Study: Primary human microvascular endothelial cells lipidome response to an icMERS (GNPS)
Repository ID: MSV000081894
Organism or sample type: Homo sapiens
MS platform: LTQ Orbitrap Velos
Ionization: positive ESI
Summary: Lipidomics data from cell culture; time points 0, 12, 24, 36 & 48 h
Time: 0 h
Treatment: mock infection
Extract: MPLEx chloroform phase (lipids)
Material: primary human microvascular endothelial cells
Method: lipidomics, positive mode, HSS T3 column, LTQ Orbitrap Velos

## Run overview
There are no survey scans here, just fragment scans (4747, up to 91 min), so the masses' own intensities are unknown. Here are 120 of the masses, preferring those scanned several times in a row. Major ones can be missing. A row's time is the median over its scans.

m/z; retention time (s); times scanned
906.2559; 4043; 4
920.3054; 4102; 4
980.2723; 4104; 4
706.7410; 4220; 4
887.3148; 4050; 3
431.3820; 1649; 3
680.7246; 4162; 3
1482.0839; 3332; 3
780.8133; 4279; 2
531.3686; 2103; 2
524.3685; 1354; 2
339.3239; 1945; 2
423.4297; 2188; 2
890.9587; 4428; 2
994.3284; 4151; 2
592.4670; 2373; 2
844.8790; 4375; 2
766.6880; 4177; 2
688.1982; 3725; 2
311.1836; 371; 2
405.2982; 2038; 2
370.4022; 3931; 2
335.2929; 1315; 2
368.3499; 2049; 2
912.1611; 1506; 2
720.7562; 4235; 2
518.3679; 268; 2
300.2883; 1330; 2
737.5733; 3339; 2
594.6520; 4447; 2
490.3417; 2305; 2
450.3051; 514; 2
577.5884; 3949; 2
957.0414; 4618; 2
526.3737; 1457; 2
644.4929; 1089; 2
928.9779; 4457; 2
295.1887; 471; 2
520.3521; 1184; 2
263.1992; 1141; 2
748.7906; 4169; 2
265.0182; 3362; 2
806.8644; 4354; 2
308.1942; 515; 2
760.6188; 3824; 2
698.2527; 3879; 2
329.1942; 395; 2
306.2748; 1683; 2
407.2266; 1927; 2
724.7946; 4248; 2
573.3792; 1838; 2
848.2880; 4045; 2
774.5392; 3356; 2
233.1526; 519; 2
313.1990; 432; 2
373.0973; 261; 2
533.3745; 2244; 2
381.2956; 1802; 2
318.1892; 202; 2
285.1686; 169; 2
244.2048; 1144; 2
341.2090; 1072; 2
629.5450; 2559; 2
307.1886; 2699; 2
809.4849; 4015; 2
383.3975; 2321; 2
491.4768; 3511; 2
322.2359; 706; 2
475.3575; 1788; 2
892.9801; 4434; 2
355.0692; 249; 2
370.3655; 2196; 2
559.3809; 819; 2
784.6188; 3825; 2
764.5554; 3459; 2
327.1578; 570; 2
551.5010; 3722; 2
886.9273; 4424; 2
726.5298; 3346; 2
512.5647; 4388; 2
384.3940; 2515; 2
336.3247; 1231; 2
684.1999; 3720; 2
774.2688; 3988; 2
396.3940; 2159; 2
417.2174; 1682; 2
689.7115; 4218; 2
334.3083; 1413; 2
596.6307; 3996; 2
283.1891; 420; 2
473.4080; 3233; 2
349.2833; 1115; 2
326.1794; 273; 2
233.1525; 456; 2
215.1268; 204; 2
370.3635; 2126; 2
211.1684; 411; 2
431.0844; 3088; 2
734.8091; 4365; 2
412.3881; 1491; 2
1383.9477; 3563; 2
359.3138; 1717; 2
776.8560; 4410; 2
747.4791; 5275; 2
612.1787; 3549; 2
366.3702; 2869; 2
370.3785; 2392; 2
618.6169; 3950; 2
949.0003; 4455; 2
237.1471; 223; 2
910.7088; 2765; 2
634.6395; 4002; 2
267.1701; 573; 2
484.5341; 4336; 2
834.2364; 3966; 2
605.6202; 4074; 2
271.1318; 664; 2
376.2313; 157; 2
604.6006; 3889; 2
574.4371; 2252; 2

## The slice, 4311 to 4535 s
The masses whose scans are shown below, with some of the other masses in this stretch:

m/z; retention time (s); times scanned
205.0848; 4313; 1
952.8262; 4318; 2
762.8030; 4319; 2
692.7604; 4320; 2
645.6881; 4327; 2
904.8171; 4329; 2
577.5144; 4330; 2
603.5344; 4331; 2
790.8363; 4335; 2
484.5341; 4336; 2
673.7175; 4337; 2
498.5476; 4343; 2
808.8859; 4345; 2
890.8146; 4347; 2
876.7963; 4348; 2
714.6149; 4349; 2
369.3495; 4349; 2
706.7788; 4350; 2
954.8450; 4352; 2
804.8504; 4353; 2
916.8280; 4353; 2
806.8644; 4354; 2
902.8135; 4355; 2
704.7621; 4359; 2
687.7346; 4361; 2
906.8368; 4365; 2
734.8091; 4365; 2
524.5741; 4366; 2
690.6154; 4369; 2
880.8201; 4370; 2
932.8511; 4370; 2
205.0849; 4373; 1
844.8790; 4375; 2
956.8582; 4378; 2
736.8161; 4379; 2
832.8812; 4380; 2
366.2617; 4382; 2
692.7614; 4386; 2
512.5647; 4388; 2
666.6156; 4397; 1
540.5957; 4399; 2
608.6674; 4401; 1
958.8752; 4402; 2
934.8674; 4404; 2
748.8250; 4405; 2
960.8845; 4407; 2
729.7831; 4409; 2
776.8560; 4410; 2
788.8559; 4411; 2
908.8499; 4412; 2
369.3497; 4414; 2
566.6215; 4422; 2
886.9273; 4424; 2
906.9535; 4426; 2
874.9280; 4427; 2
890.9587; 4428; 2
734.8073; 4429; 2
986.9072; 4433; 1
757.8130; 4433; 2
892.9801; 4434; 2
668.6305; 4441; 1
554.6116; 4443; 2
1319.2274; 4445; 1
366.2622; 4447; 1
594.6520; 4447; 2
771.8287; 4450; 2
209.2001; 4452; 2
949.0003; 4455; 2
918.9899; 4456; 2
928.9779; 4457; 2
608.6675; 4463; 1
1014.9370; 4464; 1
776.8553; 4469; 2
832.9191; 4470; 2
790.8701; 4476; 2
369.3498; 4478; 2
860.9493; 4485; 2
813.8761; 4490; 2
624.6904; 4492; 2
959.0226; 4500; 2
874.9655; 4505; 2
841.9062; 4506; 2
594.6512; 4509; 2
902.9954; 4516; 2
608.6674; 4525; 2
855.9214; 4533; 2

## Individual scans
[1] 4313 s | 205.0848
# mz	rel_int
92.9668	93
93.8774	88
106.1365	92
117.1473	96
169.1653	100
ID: Best ion formula, uncertain: C12H13O3+.

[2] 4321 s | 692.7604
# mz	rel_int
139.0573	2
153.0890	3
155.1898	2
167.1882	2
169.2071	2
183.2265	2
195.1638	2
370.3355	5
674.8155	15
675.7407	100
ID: Reads as inorganic or metal-containing ion. This scan alone may not settle the call. (p = 0.78)

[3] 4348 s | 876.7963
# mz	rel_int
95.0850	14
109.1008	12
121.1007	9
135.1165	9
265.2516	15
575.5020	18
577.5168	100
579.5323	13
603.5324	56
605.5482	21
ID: [M+NH4]+ of TG 52:2, C55H102O6 (rule-based lipid annotation).
Fragment ions:
- 95.0850 = C7H11+
- 109.1008 = C8H13+
- 121.1007 = C9H13+
- 135.1165 = C10H15+
- 265.2516 = C18H33O+
- 575.5020 = C37H67O4+
- 577.5168 = C37H69O4+
- 579.5323 = C37H71O4+
- 603.5324 = C39H71O4+
- 605.5482 = C39H73O4+

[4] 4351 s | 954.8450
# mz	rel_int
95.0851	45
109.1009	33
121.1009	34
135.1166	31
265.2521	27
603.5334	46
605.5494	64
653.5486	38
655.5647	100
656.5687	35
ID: [M+NH4]+ of TG 58:5, C61H108O6 (rule-based lipid annotation).
Fragment ions:
- 95.0851 = C7H11+
- 109.1009 = C8H13+
- 121.1009 = C9H13+
- 135.1166 = C10H15+
- 265.2521 = C18H33O+
- 603.5334 = C39H71O4+
- 605.5494 = C39H73O4+
- 653.5486 = C43H73O4+
- 655.5647 = C43H75O4+

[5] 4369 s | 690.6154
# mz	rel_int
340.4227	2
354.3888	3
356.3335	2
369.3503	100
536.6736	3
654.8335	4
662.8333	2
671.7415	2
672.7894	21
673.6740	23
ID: Level 3: CE 20:4 | C47H76O2 | [M+NH4]+.
Fragment ions:
- 369.3503 = C27H45+

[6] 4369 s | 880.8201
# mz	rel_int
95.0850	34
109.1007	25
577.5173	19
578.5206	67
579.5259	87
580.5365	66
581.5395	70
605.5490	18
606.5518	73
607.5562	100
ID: Low-mass fragments fit 109.1007 C8H13+, 95.0850 C7H11+.

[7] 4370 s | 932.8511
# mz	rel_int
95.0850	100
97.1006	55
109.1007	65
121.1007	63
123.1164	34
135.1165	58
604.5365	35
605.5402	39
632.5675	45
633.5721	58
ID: Best ion formula, uncertain: C59H112NO6+.

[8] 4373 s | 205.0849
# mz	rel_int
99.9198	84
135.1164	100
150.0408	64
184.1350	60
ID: Best ion formula, uncertain: C12H13O3+. This scan alone may not settle the call.

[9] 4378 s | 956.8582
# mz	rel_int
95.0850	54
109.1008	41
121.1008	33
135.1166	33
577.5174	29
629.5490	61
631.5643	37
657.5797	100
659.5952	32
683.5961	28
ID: Lipid: TG 58:4 (C61H110O6, [M+NH4]+).
Fragment ions:
- 95.0850 = C7H11+
- 109.1008 = C8H13+
- 121.1008 = C9H13+
- 135.1166 = C10H15+
- 577.5174 = C37H69O4+
- 629.5490 = C41H73O4+
- 631.5643 = C41H75O4+
- 657.5797 = C43H77O4+
- 659.5952 = C43H79O4+
- 683.5961 = C45H79O4+

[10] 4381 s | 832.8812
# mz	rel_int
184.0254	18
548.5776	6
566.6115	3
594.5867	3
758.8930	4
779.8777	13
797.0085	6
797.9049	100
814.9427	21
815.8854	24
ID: Best ion formula, uncertain: C56H114NO2+. This scan alone may not settle the call. Much of the strong signal is not assigned to this ion.

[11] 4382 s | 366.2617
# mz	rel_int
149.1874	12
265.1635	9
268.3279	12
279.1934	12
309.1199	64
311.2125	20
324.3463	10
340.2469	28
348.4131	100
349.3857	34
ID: Best ion formula, uncertain: C21H36NO4+. Much of the strong signal is not assigned to this ion.

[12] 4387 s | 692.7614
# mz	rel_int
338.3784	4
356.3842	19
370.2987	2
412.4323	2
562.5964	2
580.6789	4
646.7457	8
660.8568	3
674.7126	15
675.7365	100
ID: Reads as inorganic or metal-containing ion. This scan alone may not settle the call. (p = 0.77)

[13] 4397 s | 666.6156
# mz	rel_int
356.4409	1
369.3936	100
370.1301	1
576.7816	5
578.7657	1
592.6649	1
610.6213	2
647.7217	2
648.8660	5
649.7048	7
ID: Ion formula C45H80NO2+; adduct and structure open. This scan alone may not settle the call. (p = 0.95)

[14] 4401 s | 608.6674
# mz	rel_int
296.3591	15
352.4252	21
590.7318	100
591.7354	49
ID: Best ion formula, uncertain: C41H86NO+.

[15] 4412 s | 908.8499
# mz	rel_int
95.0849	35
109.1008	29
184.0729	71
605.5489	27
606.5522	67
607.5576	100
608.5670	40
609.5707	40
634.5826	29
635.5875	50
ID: Low-mass fragments fit 109.1008 C8H13+, 95.0849 C7H11+.

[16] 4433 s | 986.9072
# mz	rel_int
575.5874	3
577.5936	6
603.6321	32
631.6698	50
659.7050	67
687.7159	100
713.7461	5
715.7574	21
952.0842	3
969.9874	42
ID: Ion formula C63H120NO6+; adduct and structure open.

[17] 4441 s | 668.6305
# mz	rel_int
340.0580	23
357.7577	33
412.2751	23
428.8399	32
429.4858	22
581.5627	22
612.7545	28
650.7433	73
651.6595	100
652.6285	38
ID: Ion formula C45H82NO2+; adduct and structure open. This scan alone may not settle the call.

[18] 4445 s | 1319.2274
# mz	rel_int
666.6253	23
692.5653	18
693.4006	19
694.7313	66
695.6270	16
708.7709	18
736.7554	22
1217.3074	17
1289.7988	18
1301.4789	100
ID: Best ion formula, uncertain: C90H160NO4+. This ion alone may not settle the call. Much of the strong signal is not assigned to this ion.

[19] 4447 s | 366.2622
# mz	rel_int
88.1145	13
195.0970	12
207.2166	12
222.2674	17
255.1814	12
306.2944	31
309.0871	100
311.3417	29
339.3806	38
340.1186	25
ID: Best ion formula, uncertain: C21H36NO4+. Much of the strong signal is not assigned to this ion.

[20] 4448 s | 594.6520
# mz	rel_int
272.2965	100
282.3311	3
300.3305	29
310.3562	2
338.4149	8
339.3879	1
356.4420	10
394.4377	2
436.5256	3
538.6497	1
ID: Ion formula C40H84NO+; adduct and structure open. This scan alone may not settle the call.

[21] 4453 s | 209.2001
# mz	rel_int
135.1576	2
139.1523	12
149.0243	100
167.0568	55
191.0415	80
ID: Ion formula C13H25N2+; adduct and structure open. This scan alone may not settle the call. Much of the strong signal is not assigned to this ion.

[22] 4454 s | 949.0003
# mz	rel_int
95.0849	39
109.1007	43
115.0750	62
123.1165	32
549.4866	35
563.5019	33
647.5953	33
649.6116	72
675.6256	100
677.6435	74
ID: Low-mass fragments fit 123.1165 C9H15+, 115.0750 C6H11O2+, 109.1007 C8H13+, 95.0849 C7H11+.

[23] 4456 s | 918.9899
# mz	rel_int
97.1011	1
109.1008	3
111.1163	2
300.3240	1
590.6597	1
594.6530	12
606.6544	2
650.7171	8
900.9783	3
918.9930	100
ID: Best ion formula, uncertain: C62H128NO2+. (p = 0.54).
Fragment ions:
- 97.1011 = C7H13+
- 109.1008 = C8H13+
- 111.1163 = C8H15+
- 300.3240 = C19H42NO+
- 590.6597 = C41H84N+
- 594.6530 = C40H84NO+
- 606.6544 = C41H84NO+
- 650.7171 = C44H92NO+
- 900.9783 = C62H126NO+ loss of H2O
- 918.9930 = precursor

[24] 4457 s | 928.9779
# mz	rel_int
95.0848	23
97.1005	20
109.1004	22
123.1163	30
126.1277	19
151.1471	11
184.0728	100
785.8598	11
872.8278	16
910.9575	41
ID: Low-mass fragments fit 151.1471 C11H19+, 126.1277 C8H16N+, 123.1163 C9H15+, 109.1004 C8H13+, 97.1005 C7H13+, 95.0848 C7H11+.

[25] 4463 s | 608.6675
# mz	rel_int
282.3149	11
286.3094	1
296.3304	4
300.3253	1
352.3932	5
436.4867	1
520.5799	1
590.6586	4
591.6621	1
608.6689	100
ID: Best ion formula, uncertain: C41H86NO+. This scan alone may not settle the call. (p = 0.77).
Fragment ions:
- 282.3149 = C19H40N+
- 286.3094 = C18H40NO+
- 296.3304 = C20H42N+
- 300.3253 = C19H42NO+
- 352.3932 = C24H50N+
- 436.4867 = C30H62N+ loss of C11H24O
- 520.5799 = C36H74N+ loss of C5H12O
- 590.6586 = C41H84N+ loss of H2O
- 608.6689 = precursor

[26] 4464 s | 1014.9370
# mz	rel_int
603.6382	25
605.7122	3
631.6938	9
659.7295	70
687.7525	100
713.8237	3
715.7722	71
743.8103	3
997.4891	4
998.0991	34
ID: Best ion formula, uncertain: C65H124NO6+.

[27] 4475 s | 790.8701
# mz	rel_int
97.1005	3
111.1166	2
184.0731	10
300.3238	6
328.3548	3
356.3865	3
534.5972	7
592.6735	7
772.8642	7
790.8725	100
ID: Low-mass fragments fit 111.1166 C8H15+, 97.1005 C7H13+.

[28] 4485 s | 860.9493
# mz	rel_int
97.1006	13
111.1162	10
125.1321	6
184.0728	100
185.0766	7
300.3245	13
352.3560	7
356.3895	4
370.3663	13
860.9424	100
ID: Low-mass fragments fit 125.1321 C9H17+, 111.1162 C8H15+, 97.1006 C7H13+.

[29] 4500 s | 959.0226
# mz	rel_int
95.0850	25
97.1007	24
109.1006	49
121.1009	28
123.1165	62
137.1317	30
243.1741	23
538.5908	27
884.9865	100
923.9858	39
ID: Losses from the precursor: H2O + NH3 to 923.9858. Low-mass fragments fit 137.1317 C10H17+, 123.1165 C9H15+, 121.1009 C9H13+, 109.1006 C8H13+, 97.1007 C7H13+, 95.0850 C7H11+.

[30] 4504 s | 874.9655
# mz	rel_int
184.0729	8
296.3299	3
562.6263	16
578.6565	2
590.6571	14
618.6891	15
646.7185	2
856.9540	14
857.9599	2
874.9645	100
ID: Losses from the precursor: H2O to 856.9540.

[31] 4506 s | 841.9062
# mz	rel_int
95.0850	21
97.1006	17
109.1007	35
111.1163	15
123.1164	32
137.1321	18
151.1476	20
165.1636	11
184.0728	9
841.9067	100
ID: Low-mass fragments fit 165.1636 C12H21+, 151.1476 C11H19+, 137.1321 C10H17+, 123.1164 C9H15+, 111.1163 C8H15+, 109.1007 C8H13+, 97.1006 C7H13+, 95.0850 C7H11+.

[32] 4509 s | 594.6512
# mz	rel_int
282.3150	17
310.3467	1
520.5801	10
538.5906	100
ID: Best ion formula, uncertain: C40H84NO+. (p = 0.85). Class: Organonitrogen compounds.
Fragment ions:
- 282.3150 = C19H40N+
- 520.5801 = C36H74N+ loss of C4H10O
- 538.5906 = C36H76NO+ loss of C4H8
Ranked candidates for C40H83NO [M+H]+:
- CCCCCCCCCCCCCCCCCC[N+]([O-])(CCCCCCCCCCCCCCCCCC)C(C)(C)C (in silico) (0.05)
- N-butyl-N-octadecyloctadecan-1-amine oxide, CCCCCCCCCCCCCCCCCC[N+]([O-])(CCCC)CCCCCCCCCCCCCCCCCC (0.05)
- not listed (0.90)

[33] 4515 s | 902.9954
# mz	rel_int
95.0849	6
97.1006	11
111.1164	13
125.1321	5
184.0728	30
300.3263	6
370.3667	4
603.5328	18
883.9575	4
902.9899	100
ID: Low-mass fragments fit 125.1321 C9H17+, 111.1164 C8H15+, 97.1006 C7H13+, 95.0849 C7H11+.

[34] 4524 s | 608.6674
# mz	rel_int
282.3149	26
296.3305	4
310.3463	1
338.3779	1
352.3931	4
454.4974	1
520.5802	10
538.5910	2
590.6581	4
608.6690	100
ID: Ion formula C41H86NO+; adduct and structure open. (p = 0.98).
Fragment ions:
- 282.3149 = C19H40N+
- 296.3305 = C20H42N+
- 338.3779 = C23H48N+
- 352.3931 = C24H50N+
- 454.4974 = C30H64NO+ loss of C11H22
- 520.5802 = C36H74N+ loss of C5H12O
- 538.5910 = C36H76NO+ loss of C5H10
- 590.6581 = C41H84N+ loss of H2O
- 608.6690 = precursor

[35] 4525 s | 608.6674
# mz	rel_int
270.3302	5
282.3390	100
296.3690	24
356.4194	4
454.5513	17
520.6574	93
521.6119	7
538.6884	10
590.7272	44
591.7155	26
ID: Ion formula C41H86NO+; adduct and structure open. This scan alone may not settle the call.

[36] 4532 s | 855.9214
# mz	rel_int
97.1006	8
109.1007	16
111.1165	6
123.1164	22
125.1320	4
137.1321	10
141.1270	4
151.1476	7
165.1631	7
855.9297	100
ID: Low-mass fragments fit 165.1631 C12H21+, 151.1476 C11H19+, 141.1270 C9H17O+, 137.1321 C10H17+, 125.1320 C9H17+, 123.1164 C9H15+, 111.1165 C8H15+, 109.1007 C8H13+, 97.1006 C7H13+.

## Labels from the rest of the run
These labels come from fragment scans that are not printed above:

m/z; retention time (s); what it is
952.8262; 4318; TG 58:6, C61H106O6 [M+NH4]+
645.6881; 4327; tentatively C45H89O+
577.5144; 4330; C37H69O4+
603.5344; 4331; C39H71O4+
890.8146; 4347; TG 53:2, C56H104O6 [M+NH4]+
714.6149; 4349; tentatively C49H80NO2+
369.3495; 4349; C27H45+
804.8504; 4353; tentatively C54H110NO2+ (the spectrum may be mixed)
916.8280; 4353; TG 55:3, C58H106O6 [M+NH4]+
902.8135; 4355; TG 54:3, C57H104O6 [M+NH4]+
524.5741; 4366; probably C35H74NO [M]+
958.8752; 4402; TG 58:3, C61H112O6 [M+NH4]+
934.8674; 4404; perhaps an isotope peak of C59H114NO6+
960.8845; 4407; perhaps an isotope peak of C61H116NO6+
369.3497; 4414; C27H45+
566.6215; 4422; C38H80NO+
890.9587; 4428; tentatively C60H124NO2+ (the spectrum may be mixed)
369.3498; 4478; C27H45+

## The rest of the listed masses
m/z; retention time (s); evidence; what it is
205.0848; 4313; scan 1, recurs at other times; tentatively C12H13O3+ (perhaps background, or a peak's tail)
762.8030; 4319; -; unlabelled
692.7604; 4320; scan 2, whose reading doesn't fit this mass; unlabelled
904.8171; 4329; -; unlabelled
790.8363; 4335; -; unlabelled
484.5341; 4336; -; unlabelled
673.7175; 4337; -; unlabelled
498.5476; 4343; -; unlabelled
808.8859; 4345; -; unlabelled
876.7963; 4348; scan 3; TG 52:2, C55H102O6 [M+NH4]+
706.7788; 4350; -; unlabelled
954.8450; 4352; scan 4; TG 58:5, C61H108O6 [M+NH4]+
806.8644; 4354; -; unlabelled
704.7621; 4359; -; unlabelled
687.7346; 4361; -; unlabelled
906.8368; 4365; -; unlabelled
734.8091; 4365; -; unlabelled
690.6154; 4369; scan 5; CE 20:4, C47H76O2 [M+NH4]+
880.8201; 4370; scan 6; unlabelled
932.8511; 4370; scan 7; perhaps an isotope peak of C59H112NO6+
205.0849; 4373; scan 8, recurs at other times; tentatively C12H13O3+ (perhaps background, or a peak's tail)
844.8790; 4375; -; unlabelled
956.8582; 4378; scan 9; TG 58:4, C61H110O6 [M+NH4]+
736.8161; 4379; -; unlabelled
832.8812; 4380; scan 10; tentatively C56H114NO2+ (the spectrum may be mixed)
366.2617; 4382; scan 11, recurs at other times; tentatively C21H36NO4+ (the spectrum may be mixed) (perhaps background, or a peak's tail)
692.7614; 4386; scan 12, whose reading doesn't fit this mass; unlabelled
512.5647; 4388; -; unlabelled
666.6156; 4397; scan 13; probably C45H80NO2+
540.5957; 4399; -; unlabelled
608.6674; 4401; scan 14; tentatively C41H86NO+
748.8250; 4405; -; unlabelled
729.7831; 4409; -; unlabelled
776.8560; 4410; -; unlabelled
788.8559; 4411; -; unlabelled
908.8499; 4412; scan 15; unlabelled
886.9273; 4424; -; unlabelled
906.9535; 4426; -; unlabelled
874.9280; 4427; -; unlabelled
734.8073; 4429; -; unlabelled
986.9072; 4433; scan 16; probably C63H120NO6+
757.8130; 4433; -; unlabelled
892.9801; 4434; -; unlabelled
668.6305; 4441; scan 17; probably C45H82NO2+
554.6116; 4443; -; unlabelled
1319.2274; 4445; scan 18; tentatively C90H160NO4+ (the spectrum may be mixed)
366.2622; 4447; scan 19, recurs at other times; tentatively C21H36NO4+ (the spectrum may be mixed) (perhaps background, or a peak's tail)
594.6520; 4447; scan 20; probably C40H84NO+
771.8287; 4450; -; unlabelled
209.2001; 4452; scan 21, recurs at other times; probably C13H25N2+ (the spectrum may be mixed) (perhaps background, or a peak's tail)
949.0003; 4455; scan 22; unlabelled
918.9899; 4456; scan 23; tentatively C62H128NO2+
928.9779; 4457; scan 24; unlabelled
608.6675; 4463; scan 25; tentatively C41H86NO+
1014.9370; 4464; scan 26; tentatively C65H124NO6+
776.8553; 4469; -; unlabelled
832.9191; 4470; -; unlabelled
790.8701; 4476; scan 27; unlabelled
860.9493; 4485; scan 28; unlabelled
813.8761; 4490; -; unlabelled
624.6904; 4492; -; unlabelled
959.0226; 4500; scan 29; unlabelled
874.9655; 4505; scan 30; unlabelled
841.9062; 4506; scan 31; unlabelled
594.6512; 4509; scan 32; tentatively C40H84NO+
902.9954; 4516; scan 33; unlabelled
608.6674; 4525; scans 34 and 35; C41H86NO+
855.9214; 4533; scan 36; unlabelled